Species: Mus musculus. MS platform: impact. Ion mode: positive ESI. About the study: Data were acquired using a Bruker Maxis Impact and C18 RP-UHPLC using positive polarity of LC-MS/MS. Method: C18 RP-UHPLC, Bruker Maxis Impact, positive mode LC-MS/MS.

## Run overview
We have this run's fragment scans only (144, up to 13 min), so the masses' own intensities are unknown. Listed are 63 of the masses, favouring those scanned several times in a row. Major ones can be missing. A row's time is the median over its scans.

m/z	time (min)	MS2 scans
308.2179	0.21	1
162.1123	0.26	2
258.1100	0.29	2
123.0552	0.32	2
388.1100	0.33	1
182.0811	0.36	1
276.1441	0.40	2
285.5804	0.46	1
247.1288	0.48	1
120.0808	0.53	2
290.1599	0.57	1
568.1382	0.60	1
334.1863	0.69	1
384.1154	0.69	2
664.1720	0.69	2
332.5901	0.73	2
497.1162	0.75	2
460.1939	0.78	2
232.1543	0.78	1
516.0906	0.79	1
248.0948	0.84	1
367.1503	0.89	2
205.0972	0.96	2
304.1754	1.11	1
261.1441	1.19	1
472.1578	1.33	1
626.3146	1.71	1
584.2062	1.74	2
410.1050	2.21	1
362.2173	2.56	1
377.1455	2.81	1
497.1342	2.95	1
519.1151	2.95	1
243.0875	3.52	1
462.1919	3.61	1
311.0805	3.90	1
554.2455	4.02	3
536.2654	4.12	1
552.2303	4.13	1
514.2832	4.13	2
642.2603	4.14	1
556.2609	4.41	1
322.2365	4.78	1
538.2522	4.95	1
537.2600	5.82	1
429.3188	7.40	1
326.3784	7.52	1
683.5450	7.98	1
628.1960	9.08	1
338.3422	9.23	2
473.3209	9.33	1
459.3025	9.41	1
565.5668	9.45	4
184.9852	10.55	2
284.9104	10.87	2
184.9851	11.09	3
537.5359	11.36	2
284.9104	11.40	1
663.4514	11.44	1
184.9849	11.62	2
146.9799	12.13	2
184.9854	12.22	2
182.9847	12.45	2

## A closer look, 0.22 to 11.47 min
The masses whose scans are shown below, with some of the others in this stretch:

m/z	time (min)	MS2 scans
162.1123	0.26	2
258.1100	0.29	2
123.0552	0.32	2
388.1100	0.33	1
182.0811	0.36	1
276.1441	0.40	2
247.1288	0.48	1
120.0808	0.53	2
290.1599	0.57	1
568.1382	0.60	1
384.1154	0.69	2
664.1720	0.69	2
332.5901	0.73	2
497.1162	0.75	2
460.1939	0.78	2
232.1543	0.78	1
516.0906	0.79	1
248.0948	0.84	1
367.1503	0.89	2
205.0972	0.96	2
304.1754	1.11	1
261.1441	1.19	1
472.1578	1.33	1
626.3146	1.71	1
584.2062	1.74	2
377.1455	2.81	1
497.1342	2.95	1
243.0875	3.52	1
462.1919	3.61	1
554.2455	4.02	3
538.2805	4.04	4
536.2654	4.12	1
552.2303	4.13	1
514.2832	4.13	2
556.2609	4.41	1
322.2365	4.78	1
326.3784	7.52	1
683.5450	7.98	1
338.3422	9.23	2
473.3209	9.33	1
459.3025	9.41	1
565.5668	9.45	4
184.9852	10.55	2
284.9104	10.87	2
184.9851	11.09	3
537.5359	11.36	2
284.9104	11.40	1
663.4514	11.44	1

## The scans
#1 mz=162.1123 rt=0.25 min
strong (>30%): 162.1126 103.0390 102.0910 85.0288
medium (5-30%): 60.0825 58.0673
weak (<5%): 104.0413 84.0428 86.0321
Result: Composition C7H16NO3+; not identified further. Estimated probability 1.00.
Fragment ions:
- 85.0288 C4H5O2+
- 102.0910 C5H12NO+ (C2H4O2 lost)
- 103.0390 C4H7O3+ (C3H9N lost)
- 162.1126 precursor

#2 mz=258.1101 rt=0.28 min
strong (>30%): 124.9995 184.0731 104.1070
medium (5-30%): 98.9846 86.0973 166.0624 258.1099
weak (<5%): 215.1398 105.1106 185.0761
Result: Glycero-3-phosphocholine, C8H20NO6P, [M+H]+, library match (level 2). SMILES C[N+](C)(C)CCOP(=O)([O-])OCC(O)CO. Compound class: Lipids and lipid-like molecules / Glycerophospholipids.
Fragment ions:
- 86.0973 C5H12N+
- 98.9846 H4O4P+
- 104.1070 C5H14NO+ choline
- 124.9995 C2H6O4P+
- 166.0624 C5H13NO3P+ (*P(=O)([O-])OCC[N+](C)(C)C)
- 184.0731 C5H15NO4P+ phosphocholine head group
- 258.1099 precursor

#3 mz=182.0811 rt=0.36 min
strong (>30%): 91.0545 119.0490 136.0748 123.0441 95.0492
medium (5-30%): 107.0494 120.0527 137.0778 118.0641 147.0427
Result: [M+H]+ of Tyrosine (C9H11NO3); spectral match. NC(Cc1ccc(O)cc1)C(=O)O. Compound class: Organic acids and derivatives > Carboxylic acids and derivatives.
Fragment ions:
- 91.0545 C7H7+ benzyl/tropylium
- 95.0492 C6H7O+ (*c1ccc(O)cc1)
- 107.0494 C7H7O+ hydroxybenzyl
- 118.0641 C8H8N+ (CH2O2 + H2O lost)
- 119.0490 C8H7O+ (CH5NO2 lost)
- 123.0441 C7H7O2+ (C2H5NO lost)
- 136.0748 C8H10NO+ tyrosine immonium

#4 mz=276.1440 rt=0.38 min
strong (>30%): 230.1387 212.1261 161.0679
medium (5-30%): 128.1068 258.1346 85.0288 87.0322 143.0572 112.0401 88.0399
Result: Composition C12H22NO6+; not identified further. Estimated probability 1.00.
Possible structures for C12H23NO7 [M+H-H2O]+ (probability):
- CC(C)CC(NCC(=O)C(O)C(O)C(O)CO)C(=O)O: 18%
- CC(C)CC(NC(C=O)C(O)C(O)C(O)CO)C(=O)O: 16%
- not listed: 66%
Fragment ions:
- 85.0288 C4H5O2+
- 88.0399 C3H6NO2+
- 112.0401 C5H6NO2+
- 128.1068 C7H14NO+
- 230.1387 C11H20NO4+ (CH2O2 lost)

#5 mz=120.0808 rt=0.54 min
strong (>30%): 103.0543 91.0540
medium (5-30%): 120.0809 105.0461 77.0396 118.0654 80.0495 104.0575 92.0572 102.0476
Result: Composition C8H10N+; not identified further. Estimated probability 1.00.
Fragment ions:
- 80.0495 C5H6N+ (C3H4 lost)
- 91.0540 C7H7+ (CH3N lost)
- 103.0543 C8H7+ (NH3 lost)
- 120.0809 precursor

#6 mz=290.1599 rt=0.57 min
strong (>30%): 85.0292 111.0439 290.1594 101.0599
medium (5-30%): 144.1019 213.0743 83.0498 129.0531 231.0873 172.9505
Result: C13H23NO6, seen as [M+H]+: CAR 6:1;O2.
Fragment ions:
- 83.0498 C5H7O+
- 85.0292 C4H5O2+
- 101.0599 C5H9O2+
- 111.0439 C6H7O2+
- 144.1019 C7H14NO2+
- 290.1594 precursor

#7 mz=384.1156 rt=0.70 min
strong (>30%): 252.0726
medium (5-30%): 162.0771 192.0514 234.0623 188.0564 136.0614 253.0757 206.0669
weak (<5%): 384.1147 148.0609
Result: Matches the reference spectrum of S-N6-succinyladenosine. Formula C14H17N5O8, ion [M+H]+, structure O=C(O)CC(Nc1ncnc2c1ncn2C1OC(CO)C(O)C1O)C(=O)O.
Fragment ions:
- 136.0614 C5H6N5+ protonated adenine
- 162.0771 C7H8N5+
- 188.0564 C8H6N5O+
- 192.0514 C7H6N5O2+
- 206.0669 C8H8N5O2+
- 234.0623 C9H8N5O3+
- 252.0726 C9H10N5O4+ (*n1cnc2c(NC(CC(=O)O)C(=O)O)ncnc21)
- 384.1147 precursor

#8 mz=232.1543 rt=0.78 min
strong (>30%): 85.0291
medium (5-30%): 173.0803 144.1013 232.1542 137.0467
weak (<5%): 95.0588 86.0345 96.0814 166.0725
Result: CAR 4:0, C11H21NO4, [M+H]+; acylcarnitine by its class-specific fragments. Branching and the place of the chain on the backbone are not determined.
Fragment ions:
- 85.0291 C4H5O2+
- 144.1013 C7H14NO2+ (C4H8O2 lost)
- 173.0803 C8H13O4+ (C3H9N lost)
- 232.1542 precursor

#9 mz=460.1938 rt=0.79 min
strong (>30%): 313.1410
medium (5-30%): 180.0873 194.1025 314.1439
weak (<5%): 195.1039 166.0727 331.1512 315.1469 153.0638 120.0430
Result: Best structure, with high confidence: 5-methyltetrahydrofolic acid, CN1c2c(nc(N)[nH]c2=O)NCC1CNc1ccc(C(=O)NC(CCC(=O)O)C(=O)O)cc1 (C20H25N7O6, [M+H]+). Estimated probability 0.96. Class: Pteridines and derivatives.
Possible structures for C20H25N7O6 [M+H]+ (probability):
- 5-methyltetrahydrofolic acid, CN1c2c(nc(N)[nH]c2=O)NCC1CNc1ccc(C(=O)NC(CCC(=O)O)C(=O)O)cc1: 96%
- not listed: 4%
Fragment ions:
- 313.1410 C15H17N6O2+ (*C(=O)c1ccc(NCC2CNc3nc(N)[nH]c(=O)c3N2C)cc1)

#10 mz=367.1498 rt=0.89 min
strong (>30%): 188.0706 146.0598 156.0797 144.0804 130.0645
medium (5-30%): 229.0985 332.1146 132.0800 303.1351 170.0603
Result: [M+H]+, C17H22N2O7, NC(Cc1cn(C2OC(CO)C(O)C(O)C2O)c2ccccc12)C(=O)O, 1-beta-D-Glucopyranosyl-L-tryptophan [level 2]. Class: Nucleosides, nucleotides, and analogues > Nucleoside and nucleotide analogues.
Fragment ions:
- 130.0645 C9H8N+ indolylmethyl (quinolinium)
- 132.0800 C9H10N+
- 144.0804 C10H10N+
- 146.0598 C9H8NO+
- 156.0797 C11H10N+
- 170.0603 C11H8NO+
- 188.0706 C11H10NO2+
- 303.1351 C16H19N2O4+ (CH2O2 + H2O lost)

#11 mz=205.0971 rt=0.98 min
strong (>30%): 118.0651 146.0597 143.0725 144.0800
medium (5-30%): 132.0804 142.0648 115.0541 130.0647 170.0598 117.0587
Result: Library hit: Tryptophan; C11H12N2O2; [M+H]+; NC(Cc1c[nH]c2ccccc12)C(=O)O. (Indoles and derivatives).
Fragment ions:
- 115.0541 C9H7+ (C2H6N2O2 lost)
- 118.0651 C8H8N+ (*c1c[nH]c2ccccc12)
- 130.0647 C9H8N+ indolylmethyl (quinolinium)
- 132.0804 C9H10N+ (*Cc1c[nH]c2ccccc12)
- 142.0648 C10H8N+ (CH5NO2 lost)
- 143.0725 C10H9N+•
- 144.0800 C10H10N+ (CH3NO2 lost)
- 146.0597 C9H8NO+ (C2H5NO lost)
- 170.0598 C11H8NO+ (H2O + NH3 lost)

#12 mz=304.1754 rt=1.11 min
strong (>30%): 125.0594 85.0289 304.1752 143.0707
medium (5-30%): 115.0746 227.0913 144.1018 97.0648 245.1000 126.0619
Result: Lipid: CAR 7:1;O2 (C14H25NO6, [M+H]+).
Fragment ions:
- 85.0289 C4H5O2+
- 97.0648 C6H9O+
- 115.0746 C6H11O2+
- 125.0594 C7H9O2+
- 143.0707 C7H11O3+
- 144.1018 C7H14NO2+
- 227.0913 C11H15O5+
- 304.1752 precursor

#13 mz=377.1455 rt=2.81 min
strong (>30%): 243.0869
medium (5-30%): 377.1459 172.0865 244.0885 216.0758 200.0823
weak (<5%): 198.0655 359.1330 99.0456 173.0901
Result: Putatively Riboflavin (C17H20N4O6, [M+H]+): Cc1cc2nc3c(=O)[nH]c(=O)nc-3n(CC(O)C(O)C(O)CO)c2cc1C.
Fragment ions:
- 172.0865 C10H10N3+
- 198.0655 C11H8N3O+
- 200.0823 C11H10N3O+
- 359.1330 C17H19N4O5+ (H2O lost)
- 377.1459 precursor

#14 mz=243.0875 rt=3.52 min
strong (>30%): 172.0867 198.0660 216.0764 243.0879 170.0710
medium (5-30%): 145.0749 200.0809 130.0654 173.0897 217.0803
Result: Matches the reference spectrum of lumichrome. Formula C12H10N4O2, ion [M+H]+, structure Cc1cc2nc3[nH]c(=O)[nH]c(=O)c3nc2cc1C.
Fragment ions:
- 130.0654 C9H8N+
- 170.0710 C10H8N3+ (C2H3NO2 lost)
- 172.0867 C10H10N3+ (C2HNO2 lost)
- 198.0660 C11H8N3O+ (CH3NO lost)
- 200.0809 C11H10N3O+ (HNCO lost)
- 216.0764 C11H10N3O2+ (HCN lost)
- 243.0879 precursor

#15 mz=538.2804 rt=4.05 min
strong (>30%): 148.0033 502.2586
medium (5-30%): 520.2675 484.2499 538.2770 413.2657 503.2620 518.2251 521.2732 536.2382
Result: Ion C26H45NNaO7S+, likely [M+Na]+ of C26H45NO7S; structure open. Estimated probability 0.99. Class: Steroids and steroid derivatives.
Fragment ions:
- 413.2657 C24H38NaO4+
- 520.2675 C26H43NNaO6S+ (H2O lost)
- 538.2770 precursor

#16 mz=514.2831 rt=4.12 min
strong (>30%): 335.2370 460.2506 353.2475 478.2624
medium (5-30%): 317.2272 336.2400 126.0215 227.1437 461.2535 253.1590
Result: Likely 7-oxo-taurodeoxycholate, CC(CCC(=O)NCCS(=O)(=O)O)C1CCC2C3C(=O)CC4CC(O)CCC4(C)C3CC(O)C12C (C26H43NO7S, [M+H]+). Estimated probability 0.70.
Possible structures for C26H43NO7S [M+H]+ (probability):
- 7-oxo-taurodeoxycholate, CC(CCC(=O)NCCS(=O)(=O)O)C1CCC2C3C(=O)CC4CC(O)CCC4(C)C3CC(O)C12C: 70%
- not listed: 30%
Fragment ions:
- 126.0215 C2H8NO3S+
- 227.1437 C16H19O+
- 253.1590 C18H21O+
- 317.2272 C24H29+
- 335.2370 C24H31O+
- 353.2475 C24H33O2+
- 460.2506 C26H38NO4S+ (3 H2O lost)
- 478.2624 C26H40NO5S+ (2 H2O lost)

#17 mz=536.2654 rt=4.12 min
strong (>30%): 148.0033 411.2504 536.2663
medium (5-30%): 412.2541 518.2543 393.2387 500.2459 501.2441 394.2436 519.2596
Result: Elutes with scan 16, and together they fit one molecule, C26H43NO7S, as [M+H]+ there and [M+Na]+ here. The ion is then C26H43NNaO7S+.
Fragment ions:
- 411.2504 C24H36NaO4+
- 518.2543 C26H41NNaO6S+ (H2O lost)
- 536.2663 precursor

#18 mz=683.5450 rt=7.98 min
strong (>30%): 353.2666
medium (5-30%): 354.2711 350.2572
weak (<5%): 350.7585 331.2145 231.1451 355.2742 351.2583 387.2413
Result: Composition C38H76NaO8+; not identified further. Estimated probability 0.99.
Fragment ions:
- 353.2666 C19H38NaO4+

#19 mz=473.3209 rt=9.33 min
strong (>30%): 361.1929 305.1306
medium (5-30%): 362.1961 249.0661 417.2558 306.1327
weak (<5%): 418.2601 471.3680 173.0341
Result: Ion C29H46O3P+, likely [M+H]+ of C29H45O3P; structure open. Estimated probability 0.94. Class: Benzene and substituted derivatives.
Possible structures for C29H45O3P [M+H]+ (probability):
- CC(C)(C)c1ccc(OP(C)(=O)Oc2ccc(C(C)(C)C)cc2C(C)(C)C)c(C(C)(C)C)c1: 25%
- bis(2,4-ditert-butylphenyl) methyl phosphite, COP(Oc1ccc(C(C)(C)C)cc1C(C)(C)C)Oc1ccc(C(C)(C)C)cc1C(C)(C)C: 14%
- Cc1cc(C(C)(C)C)c(OP(O)Oc2ccc(C(C)(C)C)cc2C(C)(C)C)c(C(C)(C)C)c1: 11%
- not listed: 50%
Fragment ions:
- 305.1306 C17H22O3P+
- 361.1929 C21H30O3P+
- 417.2558 C25H38O3P+ (C4H8 lost)

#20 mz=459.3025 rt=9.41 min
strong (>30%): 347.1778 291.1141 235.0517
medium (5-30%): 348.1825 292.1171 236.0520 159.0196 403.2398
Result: Ion C28H44O3P+, likely [M+H]+ of C28H43O3P; structure open. Estimated probability 0.91. Class: Benzene and substituted derivatives.
Possible structures for C28H43O3P [M+H]+ (probability):
- bis(2,4-ditert-butylphenyl) hydrogen phosphite, CC(C)(C)c1ccc(OP(O)Oc2ccc(C(C)(C)C)cc2C(C)(C)C)c(C(C)(C)C)c1: 49%
- bis(3,5-ditert-butylphenyl) hydrogen phosphite, CC(C)(C)c1cc(OP(O)Oc2cc(C(C)(C)C)cc(C(C)(C)C)c2)cc(C(C)(C)C)c1: 3%
- bis(3,4-ditert-butylphenyl) hydrogen phosphite, CC(C)(C)c1ccc(OP(O)Oc2ccc(C(C)(C)C)c(C(C)(C)C)c2)cc1C(C)(C)C: 3%
- not listed: 45%
Fragment ions:
- 159.0196 C6H8O3P+
- 235.0517 C12H12O3P+
- 291.1141 C16H20O3P+
- 347.1778 C20H28O3P+
- 403.2398 C24H36O3P+ (C4H8 lost)

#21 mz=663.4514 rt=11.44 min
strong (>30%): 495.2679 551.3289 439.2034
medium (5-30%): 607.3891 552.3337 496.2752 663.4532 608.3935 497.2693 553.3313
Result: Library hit: Tris(2,4-di-tert-butylphenyl)phosphate; C42H63O4P; [M+H]+; CC(C)(C)c1ccc(OP(=O)(Oc2ccc(C(C)(C)C)cc2C(C)(C)C)Oc2ccc(C(C)(C)C)cc2C(C)(C)C)c(C(C)(C)C)c1.
Fragment ions:
- 439.2034 C26H32O4P+
- 496.2752 C30H41O4P+•
- 551.3289 C34H48O4P+
- 607.3891 C38H56O4P+ (C4H8 lost)
- 663.4532 precursor

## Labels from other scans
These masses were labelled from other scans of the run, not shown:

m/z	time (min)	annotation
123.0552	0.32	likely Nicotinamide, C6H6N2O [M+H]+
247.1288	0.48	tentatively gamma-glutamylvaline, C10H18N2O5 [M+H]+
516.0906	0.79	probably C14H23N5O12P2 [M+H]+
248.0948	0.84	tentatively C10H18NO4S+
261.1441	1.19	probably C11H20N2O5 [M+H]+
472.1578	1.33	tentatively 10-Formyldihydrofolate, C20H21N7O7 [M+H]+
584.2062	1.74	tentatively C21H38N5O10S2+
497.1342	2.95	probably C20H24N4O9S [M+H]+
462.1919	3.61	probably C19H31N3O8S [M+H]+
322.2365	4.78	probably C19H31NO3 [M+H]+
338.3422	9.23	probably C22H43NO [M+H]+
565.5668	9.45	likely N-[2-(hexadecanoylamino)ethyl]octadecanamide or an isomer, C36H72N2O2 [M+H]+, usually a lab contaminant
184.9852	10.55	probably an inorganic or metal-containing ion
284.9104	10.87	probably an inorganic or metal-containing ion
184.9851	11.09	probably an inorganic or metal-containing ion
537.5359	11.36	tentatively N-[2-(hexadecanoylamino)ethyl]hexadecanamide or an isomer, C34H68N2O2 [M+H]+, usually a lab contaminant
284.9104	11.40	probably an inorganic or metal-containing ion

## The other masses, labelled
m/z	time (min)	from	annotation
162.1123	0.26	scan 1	C7H16NO3+
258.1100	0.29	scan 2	putatively Glycero-3-phosphocholine, C8H20NO6P [M+H]+
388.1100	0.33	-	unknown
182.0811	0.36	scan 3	putatively Tyrosine, C9H11NO3 [M+H]+
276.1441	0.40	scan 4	C12H22NO6+
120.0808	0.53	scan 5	C8H10N+
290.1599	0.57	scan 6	putatively CAR 6:1;O2, C13H23NO6 [M+H]+
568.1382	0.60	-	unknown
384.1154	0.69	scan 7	putatively S-N6-succinyladenosine, C14H17N5O8 [M+H]+
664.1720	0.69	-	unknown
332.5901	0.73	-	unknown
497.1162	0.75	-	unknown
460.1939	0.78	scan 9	5-methyltetrahydrofolic acid, C20H25N7O6 [M+H]+
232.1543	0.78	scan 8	CAR 4:0, C11H21NO4 [M+H]+
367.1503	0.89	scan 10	putatively 1-beta-D-Glucopyranosyl-L-tryptophan, C17H22N2O7 [M+H]+
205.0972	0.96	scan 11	putatively Tryptophan, C11H12N2O2 [M+H]+
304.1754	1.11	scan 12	CAR 7:1;O2, C14H25NO6 [M+H]+
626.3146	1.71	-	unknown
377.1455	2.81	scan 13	putatively Riboflavin, C17H20N4O6 [M+H]+
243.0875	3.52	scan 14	putatively lumichrome, C12H10N4O2 [M+H]+
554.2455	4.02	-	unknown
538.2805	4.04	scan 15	probably C26H45NO7S [M+Na]+
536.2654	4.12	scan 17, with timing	probably [M+Na]+ of the molecule that gives 514.2832 (likely 7-oxo-taurodeoxycholate)
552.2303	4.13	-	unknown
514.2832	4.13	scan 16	likely 7-oxo-taurodeoxycholate, C26H43NO7S [M+H]+
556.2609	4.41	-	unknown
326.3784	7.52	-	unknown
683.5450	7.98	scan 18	C38H76NaO8+
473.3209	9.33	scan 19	probably C29H45O3P [M+H]+
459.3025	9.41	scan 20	probably C28H43O3P [M+H]+
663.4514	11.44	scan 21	putatively Tris(2,4-di-tert-butylphenyl)phosphate, C42H63O4P [M+H]+, usually a lab contaminant

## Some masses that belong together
- At 4.13 min, 2 masses probably come from one molecule, likely 7-oxo-taurodeoxycholate (C26H43NO7S): 514.2832 [M+H]+ and 536.2654 [M+Na]+.